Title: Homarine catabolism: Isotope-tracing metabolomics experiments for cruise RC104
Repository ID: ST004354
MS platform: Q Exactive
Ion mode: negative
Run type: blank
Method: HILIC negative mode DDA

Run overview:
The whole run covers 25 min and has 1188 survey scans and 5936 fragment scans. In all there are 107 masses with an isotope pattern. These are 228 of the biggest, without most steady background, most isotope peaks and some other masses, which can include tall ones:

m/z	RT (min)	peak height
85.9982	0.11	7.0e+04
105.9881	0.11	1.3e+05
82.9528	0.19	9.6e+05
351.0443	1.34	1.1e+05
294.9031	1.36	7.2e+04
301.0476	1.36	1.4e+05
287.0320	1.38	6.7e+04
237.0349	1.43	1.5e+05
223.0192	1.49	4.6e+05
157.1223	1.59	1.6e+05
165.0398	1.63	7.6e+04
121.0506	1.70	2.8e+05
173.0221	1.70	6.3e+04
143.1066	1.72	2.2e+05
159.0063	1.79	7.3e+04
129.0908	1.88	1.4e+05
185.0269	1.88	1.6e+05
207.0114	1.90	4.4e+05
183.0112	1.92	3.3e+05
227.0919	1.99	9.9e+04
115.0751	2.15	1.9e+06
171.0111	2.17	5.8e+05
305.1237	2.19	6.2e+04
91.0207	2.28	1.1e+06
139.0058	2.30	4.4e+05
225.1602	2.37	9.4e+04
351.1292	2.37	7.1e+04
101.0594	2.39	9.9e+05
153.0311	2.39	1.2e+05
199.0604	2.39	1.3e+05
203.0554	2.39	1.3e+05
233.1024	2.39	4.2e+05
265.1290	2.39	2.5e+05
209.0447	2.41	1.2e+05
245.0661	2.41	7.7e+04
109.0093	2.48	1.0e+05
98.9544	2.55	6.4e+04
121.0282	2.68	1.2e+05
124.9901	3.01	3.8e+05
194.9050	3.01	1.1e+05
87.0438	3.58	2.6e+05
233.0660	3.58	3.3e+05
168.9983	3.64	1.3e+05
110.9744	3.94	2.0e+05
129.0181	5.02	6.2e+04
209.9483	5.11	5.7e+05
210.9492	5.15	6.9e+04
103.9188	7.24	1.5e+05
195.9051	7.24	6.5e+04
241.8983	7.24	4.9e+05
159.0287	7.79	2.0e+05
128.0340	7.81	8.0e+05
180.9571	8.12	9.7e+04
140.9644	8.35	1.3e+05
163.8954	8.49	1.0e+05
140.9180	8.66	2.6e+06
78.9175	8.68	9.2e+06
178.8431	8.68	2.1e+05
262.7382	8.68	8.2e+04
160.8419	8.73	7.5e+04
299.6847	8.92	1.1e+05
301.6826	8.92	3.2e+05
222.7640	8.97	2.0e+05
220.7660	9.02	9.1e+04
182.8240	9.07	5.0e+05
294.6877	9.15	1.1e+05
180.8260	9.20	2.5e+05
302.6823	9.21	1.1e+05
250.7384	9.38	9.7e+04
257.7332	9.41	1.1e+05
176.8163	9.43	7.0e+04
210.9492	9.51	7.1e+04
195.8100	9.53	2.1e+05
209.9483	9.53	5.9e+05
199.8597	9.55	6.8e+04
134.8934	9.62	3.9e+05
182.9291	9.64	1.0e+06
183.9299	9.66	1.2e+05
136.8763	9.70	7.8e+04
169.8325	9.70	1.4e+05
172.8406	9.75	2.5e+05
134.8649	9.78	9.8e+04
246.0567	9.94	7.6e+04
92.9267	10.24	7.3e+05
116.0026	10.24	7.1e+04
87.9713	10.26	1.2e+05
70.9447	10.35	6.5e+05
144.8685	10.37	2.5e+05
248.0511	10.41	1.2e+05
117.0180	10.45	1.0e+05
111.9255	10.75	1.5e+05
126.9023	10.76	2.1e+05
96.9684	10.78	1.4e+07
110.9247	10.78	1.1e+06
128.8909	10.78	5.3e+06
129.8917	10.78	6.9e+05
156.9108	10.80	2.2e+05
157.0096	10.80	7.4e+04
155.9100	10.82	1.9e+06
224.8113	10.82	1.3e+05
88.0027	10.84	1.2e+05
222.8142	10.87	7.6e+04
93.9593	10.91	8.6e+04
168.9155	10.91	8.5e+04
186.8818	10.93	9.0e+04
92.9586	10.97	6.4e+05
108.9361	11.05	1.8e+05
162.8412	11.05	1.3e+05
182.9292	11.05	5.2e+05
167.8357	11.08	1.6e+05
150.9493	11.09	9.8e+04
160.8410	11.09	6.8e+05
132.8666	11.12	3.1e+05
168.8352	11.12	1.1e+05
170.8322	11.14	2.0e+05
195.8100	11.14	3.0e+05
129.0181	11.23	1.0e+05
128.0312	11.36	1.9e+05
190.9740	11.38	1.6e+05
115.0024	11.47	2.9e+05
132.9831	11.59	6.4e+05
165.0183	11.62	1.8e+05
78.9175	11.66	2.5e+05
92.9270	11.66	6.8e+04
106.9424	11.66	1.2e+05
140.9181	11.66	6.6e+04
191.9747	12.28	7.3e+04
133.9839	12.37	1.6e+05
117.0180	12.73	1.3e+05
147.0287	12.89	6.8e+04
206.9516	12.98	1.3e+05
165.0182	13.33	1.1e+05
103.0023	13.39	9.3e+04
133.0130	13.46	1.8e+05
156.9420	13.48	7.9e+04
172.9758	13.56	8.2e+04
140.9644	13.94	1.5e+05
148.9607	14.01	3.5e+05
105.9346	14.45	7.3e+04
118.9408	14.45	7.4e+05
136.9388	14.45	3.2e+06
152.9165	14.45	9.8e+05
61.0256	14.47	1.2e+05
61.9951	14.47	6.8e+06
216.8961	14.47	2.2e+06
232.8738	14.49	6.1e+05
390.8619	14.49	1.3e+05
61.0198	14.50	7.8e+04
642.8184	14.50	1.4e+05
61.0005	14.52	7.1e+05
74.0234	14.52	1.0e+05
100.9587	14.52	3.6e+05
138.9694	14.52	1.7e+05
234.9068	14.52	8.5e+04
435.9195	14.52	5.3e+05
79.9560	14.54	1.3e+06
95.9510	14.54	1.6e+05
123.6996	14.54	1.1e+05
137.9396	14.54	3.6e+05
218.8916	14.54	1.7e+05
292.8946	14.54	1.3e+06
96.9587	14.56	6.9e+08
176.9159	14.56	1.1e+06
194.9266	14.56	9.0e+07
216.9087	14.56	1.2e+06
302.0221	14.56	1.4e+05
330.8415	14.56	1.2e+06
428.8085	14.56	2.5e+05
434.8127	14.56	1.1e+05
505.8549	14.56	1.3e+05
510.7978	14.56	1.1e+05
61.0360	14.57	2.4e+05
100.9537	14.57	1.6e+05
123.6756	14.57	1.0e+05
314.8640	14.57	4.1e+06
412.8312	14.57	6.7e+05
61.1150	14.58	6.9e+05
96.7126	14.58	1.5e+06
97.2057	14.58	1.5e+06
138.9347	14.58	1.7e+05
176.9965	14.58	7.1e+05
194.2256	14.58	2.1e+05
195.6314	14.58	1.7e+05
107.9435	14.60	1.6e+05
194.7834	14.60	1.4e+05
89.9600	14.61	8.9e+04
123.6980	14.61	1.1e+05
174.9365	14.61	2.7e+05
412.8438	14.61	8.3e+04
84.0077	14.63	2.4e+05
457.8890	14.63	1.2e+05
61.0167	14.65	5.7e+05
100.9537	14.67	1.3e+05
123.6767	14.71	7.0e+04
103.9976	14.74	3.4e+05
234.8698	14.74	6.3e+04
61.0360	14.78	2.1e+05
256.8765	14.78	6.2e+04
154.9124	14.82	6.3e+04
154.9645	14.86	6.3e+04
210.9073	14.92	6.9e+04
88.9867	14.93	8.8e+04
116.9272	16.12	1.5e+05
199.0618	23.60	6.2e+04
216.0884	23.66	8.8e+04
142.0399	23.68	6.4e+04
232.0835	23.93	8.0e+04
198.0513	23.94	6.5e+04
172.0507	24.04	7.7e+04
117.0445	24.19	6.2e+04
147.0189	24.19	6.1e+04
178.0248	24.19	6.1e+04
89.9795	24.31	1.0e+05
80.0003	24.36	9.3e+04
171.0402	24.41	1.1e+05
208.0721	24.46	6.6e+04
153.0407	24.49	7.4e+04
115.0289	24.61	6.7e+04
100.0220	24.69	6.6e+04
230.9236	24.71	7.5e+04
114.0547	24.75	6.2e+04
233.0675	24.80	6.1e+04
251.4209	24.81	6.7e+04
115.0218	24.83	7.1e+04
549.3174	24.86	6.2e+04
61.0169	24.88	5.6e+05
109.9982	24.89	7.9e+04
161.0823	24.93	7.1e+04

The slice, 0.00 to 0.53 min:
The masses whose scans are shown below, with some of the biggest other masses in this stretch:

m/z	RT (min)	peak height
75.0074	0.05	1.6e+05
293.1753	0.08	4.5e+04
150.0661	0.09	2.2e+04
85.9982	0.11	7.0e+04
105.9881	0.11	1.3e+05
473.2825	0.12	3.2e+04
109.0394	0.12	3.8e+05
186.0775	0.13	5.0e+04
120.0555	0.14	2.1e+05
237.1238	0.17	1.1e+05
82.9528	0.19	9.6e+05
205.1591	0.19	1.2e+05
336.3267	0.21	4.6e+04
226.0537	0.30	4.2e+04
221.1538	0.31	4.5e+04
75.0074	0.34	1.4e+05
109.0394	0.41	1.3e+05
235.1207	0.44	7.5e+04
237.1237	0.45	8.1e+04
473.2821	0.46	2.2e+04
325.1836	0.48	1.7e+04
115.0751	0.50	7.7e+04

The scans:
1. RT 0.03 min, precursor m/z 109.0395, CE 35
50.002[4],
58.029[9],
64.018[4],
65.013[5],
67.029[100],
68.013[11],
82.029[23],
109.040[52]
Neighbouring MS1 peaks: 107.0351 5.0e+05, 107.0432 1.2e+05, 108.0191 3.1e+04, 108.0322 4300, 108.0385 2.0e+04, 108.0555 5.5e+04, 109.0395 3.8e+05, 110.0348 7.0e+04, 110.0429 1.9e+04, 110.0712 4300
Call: Losses from the precursor: HCN to 82.029, C2H2O to 67.029. No confident formula. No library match.

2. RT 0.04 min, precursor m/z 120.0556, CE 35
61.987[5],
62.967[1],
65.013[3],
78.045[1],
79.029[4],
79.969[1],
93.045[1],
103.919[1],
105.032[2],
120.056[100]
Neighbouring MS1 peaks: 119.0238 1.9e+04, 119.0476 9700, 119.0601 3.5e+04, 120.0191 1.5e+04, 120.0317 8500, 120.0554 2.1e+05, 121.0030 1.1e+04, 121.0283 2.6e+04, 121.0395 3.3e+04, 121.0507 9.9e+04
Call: Losses from the precursor: HCN to 93.045, C2H2O to 78.045. No confident formula. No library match.

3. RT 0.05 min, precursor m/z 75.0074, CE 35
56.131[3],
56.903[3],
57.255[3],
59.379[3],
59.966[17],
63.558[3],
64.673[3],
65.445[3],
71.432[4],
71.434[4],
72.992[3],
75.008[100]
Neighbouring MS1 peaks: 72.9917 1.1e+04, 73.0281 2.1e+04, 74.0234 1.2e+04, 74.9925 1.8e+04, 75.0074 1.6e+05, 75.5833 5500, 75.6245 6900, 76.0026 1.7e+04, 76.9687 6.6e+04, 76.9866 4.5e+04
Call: Reads as inorganic or metal-containing ion. A better scan would help confirm this.

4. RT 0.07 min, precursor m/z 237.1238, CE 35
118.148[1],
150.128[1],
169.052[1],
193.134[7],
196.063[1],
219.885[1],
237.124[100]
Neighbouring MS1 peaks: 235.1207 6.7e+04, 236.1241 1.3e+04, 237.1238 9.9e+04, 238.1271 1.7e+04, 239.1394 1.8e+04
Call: The ion is C12H17N2O3-. A better scan would help confirm this.

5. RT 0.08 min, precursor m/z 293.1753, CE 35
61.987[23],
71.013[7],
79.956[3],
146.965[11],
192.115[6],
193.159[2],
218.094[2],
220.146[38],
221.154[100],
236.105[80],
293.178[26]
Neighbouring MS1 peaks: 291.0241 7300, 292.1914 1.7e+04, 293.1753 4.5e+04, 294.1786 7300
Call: The ion is C17H25O4-. A better scan would help confirm this.

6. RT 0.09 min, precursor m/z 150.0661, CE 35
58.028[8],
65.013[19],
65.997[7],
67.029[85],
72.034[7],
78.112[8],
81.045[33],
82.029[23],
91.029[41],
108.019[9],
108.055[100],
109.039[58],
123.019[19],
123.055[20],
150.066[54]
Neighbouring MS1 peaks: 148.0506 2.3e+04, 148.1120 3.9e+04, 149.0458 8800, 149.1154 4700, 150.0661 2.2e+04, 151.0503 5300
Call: Losses from the precursor: HCN to 123.055, C2H2O to 108.055. No confident formula. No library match.

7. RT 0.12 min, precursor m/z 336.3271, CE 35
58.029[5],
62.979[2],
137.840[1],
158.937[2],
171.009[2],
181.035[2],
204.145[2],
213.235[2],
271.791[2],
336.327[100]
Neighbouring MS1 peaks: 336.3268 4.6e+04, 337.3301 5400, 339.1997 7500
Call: Tentative composition C22H42NO-. A better scan would help confirm this.

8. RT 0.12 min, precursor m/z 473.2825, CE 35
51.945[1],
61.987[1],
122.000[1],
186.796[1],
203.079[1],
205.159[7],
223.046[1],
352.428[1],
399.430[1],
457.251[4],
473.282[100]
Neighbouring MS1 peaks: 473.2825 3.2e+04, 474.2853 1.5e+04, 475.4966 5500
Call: Tentative composition C28H42O4P-. A better scan would help confirm this.

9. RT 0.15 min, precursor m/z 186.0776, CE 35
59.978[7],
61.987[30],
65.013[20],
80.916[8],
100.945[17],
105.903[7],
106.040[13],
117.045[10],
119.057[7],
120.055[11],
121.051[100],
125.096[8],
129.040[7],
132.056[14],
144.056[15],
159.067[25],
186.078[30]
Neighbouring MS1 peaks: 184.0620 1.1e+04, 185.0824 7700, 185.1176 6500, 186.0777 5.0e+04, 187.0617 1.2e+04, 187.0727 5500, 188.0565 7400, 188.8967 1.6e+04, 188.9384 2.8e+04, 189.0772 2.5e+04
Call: Tentative composition C9H8N5-. A better scan would help confirm this.

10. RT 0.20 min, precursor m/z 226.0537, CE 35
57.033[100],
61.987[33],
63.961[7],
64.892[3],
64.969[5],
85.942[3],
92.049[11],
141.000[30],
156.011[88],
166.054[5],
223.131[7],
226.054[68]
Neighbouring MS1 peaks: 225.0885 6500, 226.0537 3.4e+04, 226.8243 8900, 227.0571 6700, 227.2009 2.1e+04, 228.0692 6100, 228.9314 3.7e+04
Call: Tentative composition C10H12NO3S-.

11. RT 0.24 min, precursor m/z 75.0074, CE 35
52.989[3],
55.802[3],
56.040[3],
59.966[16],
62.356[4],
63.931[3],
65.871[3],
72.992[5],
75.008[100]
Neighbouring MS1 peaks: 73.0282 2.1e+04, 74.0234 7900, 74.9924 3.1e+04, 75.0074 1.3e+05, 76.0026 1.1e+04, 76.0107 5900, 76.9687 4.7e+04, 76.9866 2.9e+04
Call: Reads as inorganic or metal-containing ion. A better scan would help confirm this.

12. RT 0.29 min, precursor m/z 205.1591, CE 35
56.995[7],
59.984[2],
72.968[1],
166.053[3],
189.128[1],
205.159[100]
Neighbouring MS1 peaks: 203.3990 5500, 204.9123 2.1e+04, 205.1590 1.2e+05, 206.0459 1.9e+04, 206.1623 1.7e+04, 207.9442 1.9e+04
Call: Tentative composition C14H21O-. A better scan would help confirm this.

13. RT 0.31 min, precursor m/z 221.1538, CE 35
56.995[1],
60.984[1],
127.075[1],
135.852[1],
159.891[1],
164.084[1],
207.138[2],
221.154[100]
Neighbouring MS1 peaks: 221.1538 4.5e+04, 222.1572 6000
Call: Tentative composition C14H21O2-. A better scan would help confirm this.

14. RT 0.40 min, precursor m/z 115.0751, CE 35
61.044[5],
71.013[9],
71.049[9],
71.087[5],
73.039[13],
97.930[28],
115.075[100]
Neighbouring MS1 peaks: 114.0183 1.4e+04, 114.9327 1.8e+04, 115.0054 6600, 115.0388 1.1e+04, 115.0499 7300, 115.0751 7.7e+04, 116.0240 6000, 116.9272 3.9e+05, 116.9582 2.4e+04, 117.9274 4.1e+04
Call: Losses from the precursor: CO2 to 71.087, 3 H2O to 61.044. By mass alone: 71.087 C5H11-. No confident formula. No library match.

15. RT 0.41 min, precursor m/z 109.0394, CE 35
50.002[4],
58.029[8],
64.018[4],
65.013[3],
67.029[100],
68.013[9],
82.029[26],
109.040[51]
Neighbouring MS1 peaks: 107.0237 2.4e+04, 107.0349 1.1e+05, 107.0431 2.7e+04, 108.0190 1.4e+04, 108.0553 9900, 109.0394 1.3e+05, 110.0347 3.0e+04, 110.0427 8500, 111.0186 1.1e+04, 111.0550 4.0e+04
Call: Losses from the precursor: HCN to 82.029, C2H2O to 67.029. No confident formula. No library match.

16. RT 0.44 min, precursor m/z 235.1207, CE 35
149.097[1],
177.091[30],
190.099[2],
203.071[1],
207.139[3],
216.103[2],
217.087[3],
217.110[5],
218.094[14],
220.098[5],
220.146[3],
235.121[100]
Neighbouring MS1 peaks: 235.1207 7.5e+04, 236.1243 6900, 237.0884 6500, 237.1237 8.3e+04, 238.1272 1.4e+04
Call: Losses from the precursor: NH3 to 218.094, H2O to 217.110. No confident formula. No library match.

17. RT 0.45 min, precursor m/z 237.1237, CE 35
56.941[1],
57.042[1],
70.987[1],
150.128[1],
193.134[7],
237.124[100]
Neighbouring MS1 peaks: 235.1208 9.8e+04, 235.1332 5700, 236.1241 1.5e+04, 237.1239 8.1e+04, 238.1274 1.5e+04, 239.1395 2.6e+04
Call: The ion is C12H17N2O3-. A better scan would help confirm this.

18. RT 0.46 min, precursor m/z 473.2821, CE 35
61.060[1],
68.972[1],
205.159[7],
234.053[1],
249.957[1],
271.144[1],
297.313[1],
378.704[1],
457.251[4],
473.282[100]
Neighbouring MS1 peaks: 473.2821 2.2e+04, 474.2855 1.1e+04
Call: Tentative composition C28H42O4P-. A better scan would help confirm this.

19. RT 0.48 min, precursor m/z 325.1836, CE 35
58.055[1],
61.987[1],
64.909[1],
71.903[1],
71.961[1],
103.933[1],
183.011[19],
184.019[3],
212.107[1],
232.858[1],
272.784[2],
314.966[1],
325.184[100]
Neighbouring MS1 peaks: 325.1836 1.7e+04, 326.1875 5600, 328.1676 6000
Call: Tentative composition C18H29O3S-.

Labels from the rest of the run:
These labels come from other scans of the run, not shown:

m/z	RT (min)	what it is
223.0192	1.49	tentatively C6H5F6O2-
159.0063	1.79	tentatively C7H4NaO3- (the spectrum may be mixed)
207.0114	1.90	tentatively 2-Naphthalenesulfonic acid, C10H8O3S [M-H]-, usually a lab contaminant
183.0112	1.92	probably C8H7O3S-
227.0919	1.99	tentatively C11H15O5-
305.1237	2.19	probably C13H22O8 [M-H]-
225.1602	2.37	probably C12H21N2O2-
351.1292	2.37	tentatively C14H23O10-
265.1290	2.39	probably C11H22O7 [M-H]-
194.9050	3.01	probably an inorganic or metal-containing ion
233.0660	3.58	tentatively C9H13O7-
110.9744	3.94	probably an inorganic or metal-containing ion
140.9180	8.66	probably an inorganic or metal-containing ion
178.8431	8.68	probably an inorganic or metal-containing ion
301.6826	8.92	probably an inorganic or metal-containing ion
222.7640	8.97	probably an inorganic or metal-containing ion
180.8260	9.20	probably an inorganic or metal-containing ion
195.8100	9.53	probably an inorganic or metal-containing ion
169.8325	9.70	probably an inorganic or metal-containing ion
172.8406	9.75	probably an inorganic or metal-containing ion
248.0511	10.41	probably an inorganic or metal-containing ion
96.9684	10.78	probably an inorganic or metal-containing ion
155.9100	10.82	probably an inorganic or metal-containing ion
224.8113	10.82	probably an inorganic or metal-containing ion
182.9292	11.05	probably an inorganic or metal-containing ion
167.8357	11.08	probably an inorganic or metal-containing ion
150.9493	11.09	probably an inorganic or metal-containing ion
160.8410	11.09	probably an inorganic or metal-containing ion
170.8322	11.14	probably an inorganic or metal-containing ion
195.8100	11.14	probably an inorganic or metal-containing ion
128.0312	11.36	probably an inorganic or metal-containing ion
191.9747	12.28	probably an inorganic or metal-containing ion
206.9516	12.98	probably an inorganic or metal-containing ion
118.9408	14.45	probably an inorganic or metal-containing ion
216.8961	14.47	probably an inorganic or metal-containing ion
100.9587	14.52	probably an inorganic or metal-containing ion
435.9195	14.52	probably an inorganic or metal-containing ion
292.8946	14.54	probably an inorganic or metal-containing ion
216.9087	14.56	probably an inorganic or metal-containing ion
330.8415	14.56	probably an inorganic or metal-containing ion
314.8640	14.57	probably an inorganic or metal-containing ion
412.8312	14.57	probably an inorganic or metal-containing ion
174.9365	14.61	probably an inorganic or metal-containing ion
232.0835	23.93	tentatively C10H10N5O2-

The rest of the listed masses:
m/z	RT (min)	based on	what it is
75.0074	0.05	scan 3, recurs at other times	probably an inorganic or metal-containing ion (perhaps background, or a peak's tail)
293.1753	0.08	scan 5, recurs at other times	probably C17H25O4- (perhaps background, or a peak's tail)
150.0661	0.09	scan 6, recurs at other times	no label (perhaps background, or a peak's tail)
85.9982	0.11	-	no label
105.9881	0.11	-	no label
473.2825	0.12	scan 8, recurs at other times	tentatively C28H42O4P- (perhaps background, or a peak's tail)
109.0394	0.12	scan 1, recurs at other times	no label (perhaps background, or a peak's tail)
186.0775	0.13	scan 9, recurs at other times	tentatively C9H8N5- (perhaps background, or a peak's tail)
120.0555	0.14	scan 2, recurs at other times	no label (perhaps background, or a peak's tail)
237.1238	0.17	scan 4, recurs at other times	probably C12H17N2O3- (perhaps background, or a peak's tail)
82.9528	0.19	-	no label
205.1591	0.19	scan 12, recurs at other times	tentatively C14H21O- (perhaps background, or a peak's tail)
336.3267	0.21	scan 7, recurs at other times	tentatively C22H42NO- (perhaps background, or a peak's tail)
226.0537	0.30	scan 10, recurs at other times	tentatively C10H12NO3S- (perhaps background, or a peak's tail)
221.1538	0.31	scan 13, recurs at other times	tentatively C14H21O2- (perhaps background, or a peak's tail)
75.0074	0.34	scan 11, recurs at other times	probably an inorganic or metal-containing ion (perhaps background, or a peak's tail)
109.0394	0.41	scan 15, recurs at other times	no label (perhaps background, or a peak's tail)
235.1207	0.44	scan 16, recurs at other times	no label (perhaps background, or a peak's tail)
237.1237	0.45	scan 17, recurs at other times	probably C12H17N2O3- (perhaps background, or a peak's tail)
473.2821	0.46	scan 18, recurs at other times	tentatively C28H42O4P- (perhaps background, or a peak's tail)
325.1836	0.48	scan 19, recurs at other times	tentatively C18H29O3S- (perhaps background, or a peak's tail)
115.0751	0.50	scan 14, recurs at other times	no label (perhaps background, or a peak's tail)
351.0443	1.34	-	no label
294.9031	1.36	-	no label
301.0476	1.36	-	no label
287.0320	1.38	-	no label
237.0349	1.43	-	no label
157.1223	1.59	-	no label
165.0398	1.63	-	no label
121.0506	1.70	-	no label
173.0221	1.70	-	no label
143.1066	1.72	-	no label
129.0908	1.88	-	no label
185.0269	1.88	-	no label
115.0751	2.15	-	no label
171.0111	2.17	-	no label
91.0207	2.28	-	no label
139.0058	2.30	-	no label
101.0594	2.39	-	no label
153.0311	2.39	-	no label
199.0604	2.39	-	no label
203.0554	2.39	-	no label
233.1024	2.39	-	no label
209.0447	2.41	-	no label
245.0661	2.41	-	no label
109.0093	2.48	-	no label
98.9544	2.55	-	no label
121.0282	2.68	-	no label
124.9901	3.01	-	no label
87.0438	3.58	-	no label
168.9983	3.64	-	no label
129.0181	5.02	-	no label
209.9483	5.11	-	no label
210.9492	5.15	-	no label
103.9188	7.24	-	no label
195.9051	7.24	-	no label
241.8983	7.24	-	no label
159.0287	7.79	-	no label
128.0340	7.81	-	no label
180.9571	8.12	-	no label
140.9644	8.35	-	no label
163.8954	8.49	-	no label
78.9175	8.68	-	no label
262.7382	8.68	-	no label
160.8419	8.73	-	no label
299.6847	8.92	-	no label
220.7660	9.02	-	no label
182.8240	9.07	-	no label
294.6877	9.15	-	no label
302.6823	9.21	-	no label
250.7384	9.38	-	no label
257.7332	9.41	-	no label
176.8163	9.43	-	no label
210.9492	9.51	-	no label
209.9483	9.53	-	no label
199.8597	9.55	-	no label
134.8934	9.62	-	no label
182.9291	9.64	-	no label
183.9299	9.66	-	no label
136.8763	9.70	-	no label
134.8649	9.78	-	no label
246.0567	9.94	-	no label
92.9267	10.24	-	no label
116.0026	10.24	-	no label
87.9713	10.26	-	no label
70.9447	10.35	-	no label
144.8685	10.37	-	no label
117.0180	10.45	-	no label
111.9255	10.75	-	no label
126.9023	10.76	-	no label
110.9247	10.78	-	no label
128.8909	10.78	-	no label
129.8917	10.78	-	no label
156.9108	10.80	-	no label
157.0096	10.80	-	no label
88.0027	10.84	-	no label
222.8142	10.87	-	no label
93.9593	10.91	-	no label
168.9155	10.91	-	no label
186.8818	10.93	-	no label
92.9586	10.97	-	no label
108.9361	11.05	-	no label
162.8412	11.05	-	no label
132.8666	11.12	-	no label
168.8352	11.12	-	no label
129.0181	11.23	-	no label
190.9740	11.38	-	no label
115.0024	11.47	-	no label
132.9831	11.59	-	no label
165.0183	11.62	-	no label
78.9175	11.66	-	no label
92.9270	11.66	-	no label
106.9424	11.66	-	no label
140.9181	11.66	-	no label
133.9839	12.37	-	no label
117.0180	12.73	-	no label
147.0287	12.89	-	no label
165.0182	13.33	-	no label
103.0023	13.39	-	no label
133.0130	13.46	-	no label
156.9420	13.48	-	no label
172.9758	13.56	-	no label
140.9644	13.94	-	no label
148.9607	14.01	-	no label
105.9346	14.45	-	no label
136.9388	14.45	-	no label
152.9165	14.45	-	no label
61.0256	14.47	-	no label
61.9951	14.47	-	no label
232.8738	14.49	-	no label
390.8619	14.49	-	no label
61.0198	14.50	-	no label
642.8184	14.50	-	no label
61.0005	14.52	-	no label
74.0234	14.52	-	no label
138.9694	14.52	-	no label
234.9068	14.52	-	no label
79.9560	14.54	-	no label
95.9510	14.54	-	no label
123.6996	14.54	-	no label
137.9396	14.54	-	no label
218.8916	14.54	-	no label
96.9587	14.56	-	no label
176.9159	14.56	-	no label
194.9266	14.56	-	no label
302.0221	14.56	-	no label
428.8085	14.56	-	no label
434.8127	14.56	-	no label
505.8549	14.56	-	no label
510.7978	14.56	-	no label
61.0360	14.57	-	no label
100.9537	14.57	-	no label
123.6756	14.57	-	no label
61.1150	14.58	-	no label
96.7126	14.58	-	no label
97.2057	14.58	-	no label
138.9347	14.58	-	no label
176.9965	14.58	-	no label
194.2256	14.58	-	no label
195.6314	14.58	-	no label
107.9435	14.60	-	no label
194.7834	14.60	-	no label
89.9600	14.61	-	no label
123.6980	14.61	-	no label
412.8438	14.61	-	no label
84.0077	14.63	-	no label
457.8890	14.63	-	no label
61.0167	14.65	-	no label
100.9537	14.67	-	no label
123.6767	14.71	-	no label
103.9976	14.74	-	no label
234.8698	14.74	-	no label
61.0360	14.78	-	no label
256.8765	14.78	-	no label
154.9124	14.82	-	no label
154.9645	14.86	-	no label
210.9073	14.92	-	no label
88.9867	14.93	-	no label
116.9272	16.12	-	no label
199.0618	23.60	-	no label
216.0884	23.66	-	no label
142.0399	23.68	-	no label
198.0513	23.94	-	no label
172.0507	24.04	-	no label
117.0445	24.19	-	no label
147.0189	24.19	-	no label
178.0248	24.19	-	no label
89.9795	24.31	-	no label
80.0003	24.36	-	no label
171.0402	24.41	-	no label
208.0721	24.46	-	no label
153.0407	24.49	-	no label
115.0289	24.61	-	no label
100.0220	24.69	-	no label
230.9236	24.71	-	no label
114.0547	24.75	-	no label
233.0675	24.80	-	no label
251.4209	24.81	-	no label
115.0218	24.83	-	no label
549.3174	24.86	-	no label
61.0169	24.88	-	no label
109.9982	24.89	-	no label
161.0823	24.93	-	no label